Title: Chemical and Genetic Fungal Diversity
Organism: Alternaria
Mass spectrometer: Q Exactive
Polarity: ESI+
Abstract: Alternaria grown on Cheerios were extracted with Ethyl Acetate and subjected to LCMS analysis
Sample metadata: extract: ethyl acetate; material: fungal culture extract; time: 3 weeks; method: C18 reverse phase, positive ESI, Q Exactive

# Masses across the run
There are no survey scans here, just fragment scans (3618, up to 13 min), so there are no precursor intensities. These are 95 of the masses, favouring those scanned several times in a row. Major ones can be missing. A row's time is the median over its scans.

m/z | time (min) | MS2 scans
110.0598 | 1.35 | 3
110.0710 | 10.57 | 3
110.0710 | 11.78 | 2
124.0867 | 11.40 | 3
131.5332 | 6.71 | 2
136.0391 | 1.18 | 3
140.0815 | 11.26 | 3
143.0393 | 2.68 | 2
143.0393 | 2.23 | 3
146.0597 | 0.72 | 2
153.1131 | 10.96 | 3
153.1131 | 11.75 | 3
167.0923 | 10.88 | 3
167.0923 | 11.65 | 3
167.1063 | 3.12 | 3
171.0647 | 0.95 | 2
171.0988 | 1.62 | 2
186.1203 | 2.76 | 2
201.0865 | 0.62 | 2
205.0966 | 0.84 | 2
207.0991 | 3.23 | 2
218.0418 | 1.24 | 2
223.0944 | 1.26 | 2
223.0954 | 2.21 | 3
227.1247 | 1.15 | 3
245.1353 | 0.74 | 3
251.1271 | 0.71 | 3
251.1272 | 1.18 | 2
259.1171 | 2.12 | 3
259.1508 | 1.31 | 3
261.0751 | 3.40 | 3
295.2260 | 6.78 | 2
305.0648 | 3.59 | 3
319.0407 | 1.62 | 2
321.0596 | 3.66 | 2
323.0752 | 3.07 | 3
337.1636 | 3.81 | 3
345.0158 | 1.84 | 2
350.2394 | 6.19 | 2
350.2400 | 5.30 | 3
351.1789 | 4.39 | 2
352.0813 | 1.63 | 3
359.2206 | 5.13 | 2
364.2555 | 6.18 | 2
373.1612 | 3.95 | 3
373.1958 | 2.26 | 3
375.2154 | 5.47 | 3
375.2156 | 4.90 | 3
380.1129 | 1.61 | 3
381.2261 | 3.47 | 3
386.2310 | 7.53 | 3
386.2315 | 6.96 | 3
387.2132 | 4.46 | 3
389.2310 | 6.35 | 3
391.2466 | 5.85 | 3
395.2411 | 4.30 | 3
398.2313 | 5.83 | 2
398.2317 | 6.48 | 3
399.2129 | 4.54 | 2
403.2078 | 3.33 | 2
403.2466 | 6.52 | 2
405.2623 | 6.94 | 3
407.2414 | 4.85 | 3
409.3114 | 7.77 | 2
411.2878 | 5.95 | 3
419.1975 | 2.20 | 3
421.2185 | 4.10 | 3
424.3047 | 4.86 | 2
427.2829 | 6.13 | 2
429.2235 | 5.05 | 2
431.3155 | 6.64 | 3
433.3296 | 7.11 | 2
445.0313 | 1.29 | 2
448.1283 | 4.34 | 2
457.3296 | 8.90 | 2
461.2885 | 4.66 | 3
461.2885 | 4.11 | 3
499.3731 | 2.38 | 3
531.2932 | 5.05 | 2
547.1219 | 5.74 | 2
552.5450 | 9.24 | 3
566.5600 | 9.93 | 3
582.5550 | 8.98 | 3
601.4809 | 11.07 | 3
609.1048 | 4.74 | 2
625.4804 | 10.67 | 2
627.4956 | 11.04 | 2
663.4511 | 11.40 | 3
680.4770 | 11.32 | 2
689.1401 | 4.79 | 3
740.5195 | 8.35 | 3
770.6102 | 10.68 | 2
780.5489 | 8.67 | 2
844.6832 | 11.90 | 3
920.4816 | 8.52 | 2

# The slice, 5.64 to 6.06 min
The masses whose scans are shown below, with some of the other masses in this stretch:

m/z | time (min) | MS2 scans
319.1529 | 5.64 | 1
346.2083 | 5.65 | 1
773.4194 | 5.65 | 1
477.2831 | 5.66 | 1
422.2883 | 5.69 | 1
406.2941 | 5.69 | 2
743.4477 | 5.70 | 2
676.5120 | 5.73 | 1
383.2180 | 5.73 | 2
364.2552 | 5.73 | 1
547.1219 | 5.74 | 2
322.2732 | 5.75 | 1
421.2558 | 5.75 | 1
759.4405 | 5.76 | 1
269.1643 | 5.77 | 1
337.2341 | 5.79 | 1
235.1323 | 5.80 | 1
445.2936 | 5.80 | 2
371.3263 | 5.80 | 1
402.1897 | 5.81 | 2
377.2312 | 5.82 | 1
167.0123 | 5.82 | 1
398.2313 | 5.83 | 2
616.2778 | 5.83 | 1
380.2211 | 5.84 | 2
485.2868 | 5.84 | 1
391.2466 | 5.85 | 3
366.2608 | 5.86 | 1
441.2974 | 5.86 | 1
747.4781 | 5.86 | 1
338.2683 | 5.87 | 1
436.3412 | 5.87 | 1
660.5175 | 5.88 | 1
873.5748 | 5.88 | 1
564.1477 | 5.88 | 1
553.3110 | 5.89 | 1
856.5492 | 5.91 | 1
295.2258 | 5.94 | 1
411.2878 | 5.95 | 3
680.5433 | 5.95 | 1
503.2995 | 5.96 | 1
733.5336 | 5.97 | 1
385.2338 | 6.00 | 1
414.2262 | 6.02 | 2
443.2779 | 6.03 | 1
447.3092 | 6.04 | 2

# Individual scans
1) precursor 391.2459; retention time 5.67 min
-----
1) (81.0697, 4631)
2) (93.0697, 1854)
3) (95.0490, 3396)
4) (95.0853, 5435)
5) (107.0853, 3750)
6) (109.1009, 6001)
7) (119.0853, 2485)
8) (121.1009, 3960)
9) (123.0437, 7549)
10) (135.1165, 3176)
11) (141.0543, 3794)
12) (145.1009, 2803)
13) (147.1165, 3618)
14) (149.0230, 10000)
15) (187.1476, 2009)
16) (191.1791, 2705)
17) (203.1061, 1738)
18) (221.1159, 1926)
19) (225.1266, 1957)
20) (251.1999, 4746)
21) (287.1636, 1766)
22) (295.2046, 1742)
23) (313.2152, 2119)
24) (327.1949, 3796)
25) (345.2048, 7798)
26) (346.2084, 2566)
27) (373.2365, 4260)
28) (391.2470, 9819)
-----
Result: Ion C23H35O5+, likely [M+H]+ of C23H34O5; structure open.
Peak formulas, by exact mass:
81.0697 C6H9+
93.0697 C7H9+
95.0490 C6H7O+
95.0853 C7H11+
107.0853 C8H11+
109.1009 C8H13+
119.0853 C9H11+
123.0437 C7H7O2+
135.1165 C10H15+
141.0543 C7H9O3+
145.1009 C11H13+
147.1165 C11H15+
149.0230 C8H5O3+
187.1476 C14H19+
191.1791 C14H23+
203.1061 C13H15O2+
221.1159 C13H17O3+
251.1999 C16H27O2+
287.1636 C18H23O3+
295.2046 C21H27O+
313.2152 C21H29O2+ loss of C2H6O3
327.1949 C21H27O3+
345.2048 C21H29O4+ loss of C2H6O
373.2365 C23H33O4+ loss of H2O
391.2470 precursor

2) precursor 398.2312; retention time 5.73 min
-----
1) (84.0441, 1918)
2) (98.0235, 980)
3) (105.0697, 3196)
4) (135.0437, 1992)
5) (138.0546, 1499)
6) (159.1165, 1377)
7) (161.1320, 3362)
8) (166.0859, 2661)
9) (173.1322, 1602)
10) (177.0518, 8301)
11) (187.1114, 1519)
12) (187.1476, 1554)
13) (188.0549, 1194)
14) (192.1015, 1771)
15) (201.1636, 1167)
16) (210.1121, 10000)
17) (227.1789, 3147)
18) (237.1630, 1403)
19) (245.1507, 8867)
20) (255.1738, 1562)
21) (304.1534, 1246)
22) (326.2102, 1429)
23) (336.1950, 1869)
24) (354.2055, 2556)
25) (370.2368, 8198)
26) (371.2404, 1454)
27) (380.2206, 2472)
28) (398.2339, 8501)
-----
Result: Ion C24H32NO4+, likely [M+H]+ of C24H31NO4; structure open.
Peak formulas, by exact mass:
84.0441 C4H6NO+
98.0235 C4H4NO2+
105.0697 C8H9+
135.0437 C8H7O2+
138.0546 C7H8NO2+
159.1165 C12H15+
161.1320 C12H17+
166.0859 C9H12NO2+
173.1322 C13H17+
187.1114 C13H15O+
187.1476 C14H19+
192.1015 C11H14NO2+
201.1636 C15H21+
210.1121 C11H16NO3+
227.1789 C17H23+
237.1630 C18H21+
255.1738 C18H23O+
304.1534 C17H22NO4+ loss of C7H10
326.2102 C21H28NO2+ loss of C3H4O2
336.1950 C22H26NO2+ loss of C2H6O2
354.2055 C22H28NO3+ loss of C2H4O
370.2368 C23H32NO3+ loss of CO
380.2206 C24H30NO3+ loss of H2O
398.2339 precursor
Structure candidates for C24H31NO4 [M+H]+, most likely first:
Altercrasin E, CC=CC1C=C2C=CC3CC(C)CCC3C2(C)C(=O)C12C(=O)NC(C(C)O)C2=O, p=0.10
CC=CC=CC1C=CC2CC(C)C=CC2C1(C)C(O)=C1C(=O)NC(C(C)O)C1=O (in silico), p=0.10
not listed, p=0.80

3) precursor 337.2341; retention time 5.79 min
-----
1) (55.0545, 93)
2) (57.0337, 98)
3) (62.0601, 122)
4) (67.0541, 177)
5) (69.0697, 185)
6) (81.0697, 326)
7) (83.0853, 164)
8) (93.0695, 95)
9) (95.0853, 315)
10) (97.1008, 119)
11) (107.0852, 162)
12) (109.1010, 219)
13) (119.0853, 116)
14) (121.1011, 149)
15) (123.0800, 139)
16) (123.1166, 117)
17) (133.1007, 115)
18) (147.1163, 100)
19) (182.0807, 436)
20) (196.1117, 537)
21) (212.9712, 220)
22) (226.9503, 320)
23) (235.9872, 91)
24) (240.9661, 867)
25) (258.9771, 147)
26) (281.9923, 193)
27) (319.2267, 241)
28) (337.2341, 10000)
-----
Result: Best ion formula, uncertain: C18H34NaO4+. A better scan would help confirm this.

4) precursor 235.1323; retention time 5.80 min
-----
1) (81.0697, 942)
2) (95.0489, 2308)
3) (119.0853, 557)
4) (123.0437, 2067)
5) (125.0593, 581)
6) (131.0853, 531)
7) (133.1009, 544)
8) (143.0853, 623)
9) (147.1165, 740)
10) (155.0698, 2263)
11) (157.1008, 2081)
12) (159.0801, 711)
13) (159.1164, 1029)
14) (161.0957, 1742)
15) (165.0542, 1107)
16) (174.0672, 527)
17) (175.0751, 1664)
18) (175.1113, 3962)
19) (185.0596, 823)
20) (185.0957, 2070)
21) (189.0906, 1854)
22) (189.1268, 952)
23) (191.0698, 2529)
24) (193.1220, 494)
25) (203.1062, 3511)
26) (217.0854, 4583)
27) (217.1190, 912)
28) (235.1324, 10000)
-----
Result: The ion is C14H19O3+.
Peak formulas, by exact mass:
81.0697 C6H9+
95.0489 C6H7O+
119.0853 C9H11+
123.0437 C7H7O2+
125.0593 C7H9O2+
131.0853 C10H11+
133.1009 C10H13+
143.0853 C11H11+ loss of C3H8O3
147.1165 C11H15+ loss of C3H4O3
155.0698 C8H11O3+ loss of C6H8
157.1008 C12H13+ loss of C2H6O3
159.0801 C11H11O+ loss of C3H8O2
159.1164 C12H15+ loss of C2H4O3
161.0957 C11H13O+ loss of C3H6O2
165.0542 C9H9O3+ loss of C5H10
174.0672 C11H10O2+•
175.0751 C11H11O2+ loss of C3H8O
175.1113 C12H15O+ loss of C2H4O2
185.0957 C13H13O+
189.0906 C12H13O2+ loss of C2H6O
189.1268 C13H17O+ loss of CH2O2
191.0698 C11H11O3+ loss of C3H8
193.1220 C12H17O2+ loss of C2H2O
203.1062 C13H15O2+ loss of CH4O
235.1324 precursor

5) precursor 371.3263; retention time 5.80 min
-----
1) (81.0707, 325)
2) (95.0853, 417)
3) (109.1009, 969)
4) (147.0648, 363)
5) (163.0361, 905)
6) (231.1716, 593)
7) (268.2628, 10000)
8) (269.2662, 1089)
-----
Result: [M]+ of C21H43N2O3. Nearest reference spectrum Myristamidopropyl betaine, CCCCCCCCCCCCCC(=O)NCCC[N+](C)(C)CC(=O)O; the fit is partial, so an isomer is as likely. The spectrum does not place double bonds or branches.
Peak formulas, by exact mass:
95.0853 C7H11+
109.1009 C8H13+
268.2628 C17H34NO+

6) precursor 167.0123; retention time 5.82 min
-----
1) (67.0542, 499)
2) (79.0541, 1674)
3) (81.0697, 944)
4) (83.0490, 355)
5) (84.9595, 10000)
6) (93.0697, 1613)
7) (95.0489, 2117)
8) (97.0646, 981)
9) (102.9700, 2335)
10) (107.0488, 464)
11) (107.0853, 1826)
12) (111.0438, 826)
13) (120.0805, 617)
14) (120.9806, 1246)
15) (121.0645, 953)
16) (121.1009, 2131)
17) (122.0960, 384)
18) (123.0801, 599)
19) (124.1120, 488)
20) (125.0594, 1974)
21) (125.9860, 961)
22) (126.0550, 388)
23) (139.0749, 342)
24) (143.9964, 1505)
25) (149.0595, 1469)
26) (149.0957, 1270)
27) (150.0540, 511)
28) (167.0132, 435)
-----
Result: Reads as calcium adduct ion (CaC5H7N2O2+). A better scan would help confirm this.

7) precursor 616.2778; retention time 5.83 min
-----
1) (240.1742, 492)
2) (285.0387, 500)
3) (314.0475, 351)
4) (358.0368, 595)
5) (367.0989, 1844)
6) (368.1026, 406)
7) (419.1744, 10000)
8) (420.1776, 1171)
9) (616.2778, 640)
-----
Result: Formula: undetermined. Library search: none.

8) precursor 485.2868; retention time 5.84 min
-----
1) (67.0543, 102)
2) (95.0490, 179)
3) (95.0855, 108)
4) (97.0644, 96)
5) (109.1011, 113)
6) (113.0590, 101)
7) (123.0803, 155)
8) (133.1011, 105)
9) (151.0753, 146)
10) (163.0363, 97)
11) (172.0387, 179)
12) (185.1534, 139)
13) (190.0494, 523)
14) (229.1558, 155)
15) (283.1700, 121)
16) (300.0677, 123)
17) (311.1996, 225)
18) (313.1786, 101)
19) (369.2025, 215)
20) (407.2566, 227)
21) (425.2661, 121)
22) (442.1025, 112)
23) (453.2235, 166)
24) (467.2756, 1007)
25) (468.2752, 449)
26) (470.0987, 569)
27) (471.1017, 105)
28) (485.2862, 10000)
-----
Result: Ion C27H42NaO6+, likely [M+Na]+ of C27H42O6; structure open.
Peak formulas, by exact mass:
67.0543 C5H7+
95.0490 C6H7O+
95.0855 C7H11+
97.0644 C6H9O+
109.1011 C8H13+
113.0590 C6H9O2+
123.0803 C8H11O+
133.1011 C10H13+
151.0753 C9H11O2+
163.0363 C7H8NaO3+
185.1534 C11H21O2+
229.1558 C14H22NaO+
311.1996 C21H27O2+
313.1786 C20H25O3+
369.2025 C21H30NaO4+
407.2566 C27H35O3+
425.2661 C25H38NaO4+ loss of C2H4O2
467.2756 C27H40NaO5+ loss of H2O
485.2862 precursor

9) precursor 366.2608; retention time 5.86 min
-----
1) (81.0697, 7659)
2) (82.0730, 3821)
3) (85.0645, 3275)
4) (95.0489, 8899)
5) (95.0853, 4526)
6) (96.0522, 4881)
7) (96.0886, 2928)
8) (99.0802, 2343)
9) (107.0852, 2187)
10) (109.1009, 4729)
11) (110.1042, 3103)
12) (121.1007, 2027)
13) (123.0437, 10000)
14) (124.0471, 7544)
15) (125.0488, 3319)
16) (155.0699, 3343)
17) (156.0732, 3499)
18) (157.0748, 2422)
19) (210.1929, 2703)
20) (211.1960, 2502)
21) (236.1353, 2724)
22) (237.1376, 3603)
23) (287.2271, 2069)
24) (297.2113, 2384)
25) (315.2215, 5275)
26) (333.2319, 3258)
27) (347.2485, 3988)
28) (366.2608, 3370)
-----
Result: Best ion formula, uncertain: C19H37NNaO4+. Another ion of the same compound would help confirm this.

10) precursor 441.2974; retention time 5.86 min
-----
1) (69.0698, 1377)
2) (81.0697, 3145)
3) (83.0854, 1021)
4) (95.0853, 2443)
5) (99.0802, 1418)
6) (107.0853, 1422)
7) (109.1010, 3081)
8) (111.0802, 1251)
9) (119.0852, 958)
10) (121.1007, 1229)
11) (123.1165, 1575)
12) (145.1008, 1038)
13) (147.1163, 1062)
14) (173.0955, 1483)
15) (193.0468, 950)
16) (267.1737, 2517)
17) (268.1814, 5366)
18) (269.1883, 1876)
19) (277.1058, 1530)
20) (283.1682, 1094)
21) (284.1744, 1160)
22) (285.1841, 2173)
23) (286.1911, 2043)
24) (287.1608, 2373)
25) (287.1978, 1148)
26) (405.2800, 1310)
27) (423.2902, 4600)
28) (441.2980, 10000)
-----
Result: Ion C28H41O4+, likely [M+H]+ of C28H40O4; structure open.
Peak formulas, by exact mass:
69.0698 C5H9+
81.0697 C6H9+
83.0854 C6H11+
95.0853 C7H11+
99.0802 C6H11O+
107.0853 C8H11+
109.1010 C8H13+
111.0802 C7H11O+
119.0852 C9H11+
123.1165 C9H15+
145.1008 C11H13+
147.1163 C11H15+
173.0955 C12H13O+
267.1737 C19H23O+
268.1814 C19H24O+•
283.1682 C19H23O2+
285.1841 C19H25O2+
286.1911 C19H26O2+•
441.2980 precursor
Structure candidates for C28H40O4 [M+H]+, most likely first:
CC(C=CC(C)C1CCC2C3=C(CCC21C)C1(C)CCC(O)CC1=CC3=O)C(C)C(=O)O (in silico), p=0.11
not listed, p=0.89

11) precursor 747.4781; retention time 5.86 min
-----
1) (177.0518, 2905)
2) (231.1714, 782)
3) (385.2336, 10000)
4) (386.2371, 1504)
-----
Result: Best ion formula, uncertain: C44H68NaO8+.
Peak formulas, by exact mass:
177.0518 C8H10NaO3+
231.1714 C14H24NaO+
385.2336 C22H34NaO4+

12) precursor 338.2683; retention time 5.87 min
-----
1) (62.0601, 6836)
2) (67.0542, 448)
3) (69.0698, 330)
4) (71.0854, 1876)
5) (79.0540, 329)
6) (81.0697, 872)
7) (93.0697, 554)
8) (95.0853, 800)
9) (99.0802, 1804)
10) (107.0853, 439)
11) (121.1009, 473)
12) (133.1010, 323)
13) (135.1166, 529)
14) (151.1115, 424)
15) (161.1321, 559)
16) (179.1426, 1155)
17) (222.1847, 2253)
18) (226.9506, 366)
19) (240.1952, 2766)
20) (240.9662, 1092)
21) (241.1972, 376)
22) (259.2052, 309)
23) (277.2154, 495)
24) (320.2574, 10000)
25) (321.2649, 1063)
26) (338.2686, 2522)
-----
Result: Likely the lipid NAE 18:3;O (C20H35NO3, [M+H]+).
Peak formulas, by exact mass:
62.0601 C2H8NO+
67.0542 C5H7+
71.0854 C5H11+
81.0697 C6H9+
93.0697 C7H9+
95.0853 C7H11+
99.0802 C6H11O+
107.0853 C8H11+
135.1166 C10H15+
151.1115 C10H15O+
161.1321 C12H17+
179.1426 C12H19O+
222.1847 C14H24NO+
240.1952 C14H26NO2+ loss of C6H10O
277.2154 C18H29O2+ loss of C2H7NO
320.2574 C20H34NO2+ loss of H2O
321.2649 C20H35NO2+•
338.2686 precursor

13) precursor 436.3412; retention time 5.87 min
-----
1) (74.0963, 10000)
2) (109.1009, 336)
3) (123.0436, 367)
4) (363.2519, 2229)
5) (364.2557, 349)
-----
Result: Ion C26H46NO4+, likely [M+H]+ of C26H45NO4; structure open.
Peak formulas, by exact mass:
74.0963 C4H12N+
363.2519 C22H35O4+ loss of C4H11N

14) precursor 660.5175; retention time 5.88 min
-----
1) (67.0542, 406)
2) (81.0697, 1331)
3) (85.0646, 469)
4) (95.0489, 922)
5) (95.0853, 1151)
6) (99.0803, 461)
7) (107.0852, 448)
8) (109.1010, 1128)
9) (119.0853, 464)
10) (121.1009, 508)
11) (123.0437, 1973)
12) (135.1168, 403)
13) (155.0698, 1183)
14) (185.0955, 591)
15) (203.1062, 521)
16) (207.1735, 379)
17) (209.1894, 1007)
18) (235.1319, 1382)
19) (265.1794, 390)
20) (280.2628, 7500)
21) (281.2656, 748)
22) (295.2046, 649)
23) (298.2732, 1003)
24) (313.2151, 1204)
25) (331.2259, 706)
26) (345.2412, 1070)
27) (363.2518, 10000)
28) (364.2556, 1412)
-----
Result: Tentative formulas, best first: C40H70NO6+ 0.89. Under C40H70NO6+: assigned product ions: 363.2518 C22H35O4+, 345.2412 C22H33O3+, 331.2259 C21H31O3+, 313.2151 C21H29O2+, 298.2732 C18H36NO2+, 295.2046 C21H27O+, 280.2628 C18H34NO+, 235.1319 C14H19O3+, 209.1894 C14H25O+, 203.1062 C13H15O2+, 185.0955 C13H13O+, 155.0698 C8H11O3+, 135.1168 C10H15+, 123.0437 C7H7O2+, 119.0853 C9H11+, 109.1010 C8H13+, 107.0852 C8H11+, 99.0803 C6H11O+, 95.0853 C7H11+, 95.0489 C6H7O+, 85.0646 C5H9O+, 81.0697 C6H9+, 67.0542 C5H7+. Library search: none.

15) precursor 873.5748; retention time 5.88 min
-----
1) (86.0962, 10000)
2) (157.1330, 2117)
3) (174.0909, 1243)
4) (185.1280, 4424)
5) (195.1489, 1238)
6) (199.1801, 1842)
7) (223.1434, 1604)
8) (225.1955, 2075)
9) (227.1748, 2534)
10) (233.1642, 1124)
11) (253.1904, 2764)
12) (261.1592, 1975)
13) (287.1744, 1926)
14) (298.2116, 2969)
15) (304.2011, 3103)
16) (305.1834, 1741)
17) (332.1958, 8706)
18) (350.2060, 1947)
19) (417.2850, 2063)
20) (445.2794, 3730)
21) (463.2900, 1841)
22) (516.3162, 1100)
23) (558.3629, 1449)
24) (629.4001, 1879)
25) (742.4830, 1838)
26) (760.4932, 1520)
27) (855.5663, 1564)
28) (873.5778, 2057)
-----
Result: Mass differences fit H2O to 855.5663. By mass alone: 157.1330 C8H17N2O+, 86.0962 C5H12N+. Formula: undetermined. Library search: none.

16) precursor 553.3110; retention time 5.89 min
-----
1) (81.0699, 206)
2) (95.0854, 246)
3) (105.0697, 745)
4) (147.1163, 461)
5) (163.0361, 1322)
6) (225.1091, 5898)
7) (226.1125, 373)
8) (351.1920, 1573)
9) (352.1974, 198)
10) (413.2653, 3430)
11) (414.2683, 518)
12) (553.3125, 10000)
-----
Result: By mass alone: 147.1163 C11H15+, 105.0697 C8H9+. Formula: undetermined. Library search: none.

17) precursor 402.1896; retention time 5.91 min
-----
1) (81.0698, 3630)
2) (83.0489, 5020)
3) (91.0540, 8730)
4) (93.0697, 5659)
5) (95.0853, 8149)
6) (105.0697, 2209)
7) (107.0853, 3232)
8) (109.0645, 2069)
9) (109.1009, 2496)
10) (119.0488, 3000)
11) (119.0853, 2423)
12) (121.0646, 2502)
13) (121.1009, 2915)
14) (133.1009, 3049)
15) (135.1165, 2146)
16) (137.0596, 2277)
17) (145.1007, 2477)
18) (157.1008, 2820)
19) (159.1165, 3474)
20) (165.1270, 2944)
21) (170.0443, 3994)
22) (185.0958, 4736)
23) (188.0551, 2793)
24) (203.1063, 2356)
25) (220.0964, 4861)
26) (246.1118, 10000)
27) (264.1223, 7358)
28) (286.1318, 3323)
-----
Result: Best ion formula, uncertain: C22H28NO6+.
Peak formulas, by exact mass:
81.0698 C6H9+
83.0489 C5H7O+
91.0540 C7H7+
93.0697 C7H9+
95.0853 C7H11+
105.0697 C8H9+
107.0853 C8H11+
109.0645 C7H9O+
109.1009 C8H13+
119.0488 C8H7O+
119.0853 C9H11+
121.0646 C8H9O+
133.1009 C10H13+
135.1165 C10H15+
137.0596 C8H9O2+
145.1007 C11H13+
157.1008 C12H13+
159.1165 C12H15+
165.1270 C11H17O+
170.0443 C7H8NO4+
185.0958 C13H13O+
188.0551 C7H10NO5+
203.1063 C13H15O2+
220.0964 C12H14NO3+
246.1118 C14H16NO3+
264.1223 C14H18NO4+
Structure candidates for C22H27NO6 [M+H]+, most likely first:
Tirandalydigin, CC(C=CC(O)=C1C(=O)CNC1=O)=CC(C)C1OC2(C)OC(C=CC23CO3)C1C, p=0.19
not listed, p=0.81

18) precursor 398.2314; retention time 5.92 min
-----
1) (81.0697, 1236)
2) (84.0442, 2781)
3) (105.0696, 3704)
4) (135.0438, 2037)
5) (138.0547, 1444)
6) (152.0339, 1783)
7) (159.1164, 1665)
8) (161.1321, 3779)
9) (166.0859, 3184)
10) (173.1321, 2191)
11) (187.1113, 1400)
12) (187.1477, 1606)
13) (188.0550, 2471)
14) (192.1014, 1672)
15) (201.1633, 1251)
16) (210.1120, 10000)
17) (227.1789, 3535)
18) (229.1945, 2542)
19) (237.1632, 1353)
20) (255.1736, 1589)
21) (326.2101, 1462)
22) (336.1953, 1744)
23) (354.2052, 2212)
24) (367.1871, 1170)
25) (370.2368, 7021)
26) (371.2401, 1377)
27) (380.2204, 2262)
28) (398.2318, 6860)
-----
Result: Ion C24H32NO4+, likely [M+H]+ of C24H31NO4; structure open.
Peak formulas, by exact mass:
81.0697 C6H9+
84.0442 C4H6NO+
105.0696 C8H9+
135.0438 C8H7O2+
138.0547 C7H8NO2+
152.0339 C7H6NO3+
159.1164 C12H15+
161.1321 C12H17+
166.0859 C9H12NO2+
173.1321 C13H17+
187.1113 C13H15O+
187.1477 C14H19+
192.1014 C11H14NO2+
201.1633 C15H21+
210.1120 C11H16NO3+
227.1789 C17H23+
229.1945 C17H25+
237.1632 C18H21+
255.1736 C18H23O+
326.2101 C21H28NO2+ loss of C3H4O2
336.1953 C22H26NO2+ loss of C2H6O2
354.2052 C22H28NO3+ loss of C2H4O
370.2368 C23H32NO3+ loss of CO
380.2204 C24H30NO3+ loss of H2O
398.2318 precursor
Structure candidates for C24H31NO4 [M+H]+, most likely first:
Altercrasin E, CC=CC1C=C2C=CC3CC(C)CCC3C2(C)C(=O)C12C(=O)NC(C(C)O)C2=O, p=0.10
CC=CC=CC1C=CC2CC(C)C=CC2C1(C)C(O)=C1C(=O)NC(C(C)O)C1=O (in silico), p=0.10
not listed, p=0.80

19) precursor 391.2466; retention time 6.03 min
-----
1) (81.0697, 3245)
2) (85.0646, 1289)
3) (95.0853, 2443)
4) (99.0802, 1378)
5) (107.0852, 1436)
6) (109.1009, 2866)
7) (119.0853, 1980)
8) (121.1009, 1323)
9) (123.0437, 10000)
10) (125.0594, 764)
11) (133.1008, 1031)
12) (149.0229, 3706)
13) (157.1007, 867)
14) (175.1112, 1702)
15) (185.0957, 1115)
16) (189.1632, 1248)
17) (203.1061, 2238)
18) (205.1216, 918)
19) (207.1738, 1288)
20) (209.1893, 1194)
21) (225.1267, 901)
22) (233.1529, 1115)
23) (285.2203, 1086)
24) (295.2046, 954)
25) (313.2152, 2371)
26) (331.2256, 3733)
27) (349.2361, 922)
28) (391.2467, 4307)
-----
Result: Ion C23H35O5+, likely [M+H]+ of C23H34O5; structure open.
Peak formulas, by exact mass:
81.0697 C6H9+
85.0646 C5H9O+
95.0853 C7H11+
99.0802 C6H11O+
107.0852 C8H11+
109.1009 C8H13+
119.0853 C9H11+
123.0437 C7H7O2+
125.0594 C7H9O2+
133.1008 C10H13+
149.0229 C8H5O3+
157.1007 C12H13+
175.1112 C12H15O+
185.0957 C13H13O+
189.1632 C14H21+
203.1061 C13H15O2+
205.1216 C13H17O2+
207.1738 C14H23O+
209.1893 C14H25O+
233.1529 C15H21O2+
285.2203 C20H29O+
295.2046 C21H27O+
313.2152 C21H29O2+ loss of C2H6O3
331.2256 C21H31O3+ loss of C2H4O2
349.2361 C21H33O4+ loss of C2H2O
391.2467 precursor

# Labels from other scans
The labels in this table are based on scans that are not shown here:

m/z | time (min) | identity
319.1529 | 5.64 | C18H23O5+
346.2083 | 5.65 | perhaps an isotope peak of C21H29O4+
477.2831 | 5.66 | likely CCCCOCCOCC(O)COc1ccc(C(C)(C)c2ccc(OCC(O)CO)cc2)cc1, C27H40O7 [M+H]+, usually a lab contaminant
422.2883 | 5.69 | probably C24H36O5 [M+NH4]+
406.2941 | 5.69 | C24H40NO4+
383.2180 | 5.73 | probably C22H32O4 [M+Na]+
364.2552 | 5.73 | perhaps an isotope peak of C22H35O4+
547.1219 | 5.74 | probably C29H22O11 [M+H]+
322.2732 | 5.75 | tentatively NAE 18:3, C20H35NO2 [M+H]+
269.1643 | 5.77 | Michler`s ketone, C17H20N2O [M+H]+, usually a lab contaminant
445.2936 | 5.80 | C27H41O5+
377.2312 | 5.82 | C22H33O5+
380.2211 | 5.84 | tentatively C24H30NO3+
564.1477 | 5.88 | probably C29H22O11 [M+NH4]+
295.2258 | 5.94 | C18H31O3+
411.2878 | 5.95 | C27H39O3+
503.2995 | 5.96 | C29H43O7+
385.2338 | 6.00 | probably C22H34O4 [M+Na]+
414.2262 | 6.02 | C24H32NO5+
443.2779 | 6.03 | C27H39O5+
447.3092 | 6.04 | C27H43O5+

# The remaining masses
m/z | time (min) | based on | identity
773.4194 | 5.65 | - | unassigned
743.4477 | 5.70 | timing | probably [2M+Na]+ of the molecule that gives 383.2180 (C22H32O4)
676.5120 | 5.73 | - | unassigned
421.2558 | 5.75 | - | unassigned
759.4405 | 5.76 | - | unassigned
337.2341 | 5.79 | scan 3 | tentatively C18H34NaO4+
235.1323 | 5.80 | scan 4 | C14H19O3+
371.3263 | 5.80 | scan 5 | tentatively Myristamidopropyl betaine or an isomer, C21H43N2O3 [M]+, usually a lab contaminant
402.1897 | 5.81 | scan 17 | tentatively C22H28NO6+
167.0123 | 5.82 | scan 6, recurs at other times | probably a calcium adduct ion (perhaps background, or a peak's tail)
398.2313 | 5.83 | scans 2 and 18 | probably C24H31NO4 [M+H]+
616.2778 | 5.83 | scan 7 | unassigned
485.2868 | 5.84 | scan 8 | probably C27H42O6 [M+Na]+
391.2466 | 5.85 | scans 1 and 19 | probably C23H34O5 [M+H]+
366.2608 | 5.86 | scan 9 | tentatively C19H37NNaO4+
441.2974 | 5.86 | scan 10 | probably C28H40O4 [M+H]+
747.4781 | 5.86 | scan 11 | tentatively C44H68NaO8+
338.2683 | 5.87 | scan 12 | likely NAE 18:3;O, C20H35NO3 [M+H]+
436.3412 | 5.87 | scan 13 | probably C26H45NO4 [M+H]+
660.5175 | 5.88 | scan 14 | unassigned
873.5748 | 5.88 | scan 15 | unassigned
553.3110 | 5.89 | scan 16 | unassigned
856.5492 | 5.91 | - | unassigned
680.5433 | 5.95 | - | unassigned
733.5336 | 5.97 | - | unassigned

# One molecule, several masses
- At 5.73 min, 2 masses probably come from one molecule, C22H32O4: 383.2180 [M+Na]+ and 743.4477 [2M+Na]+.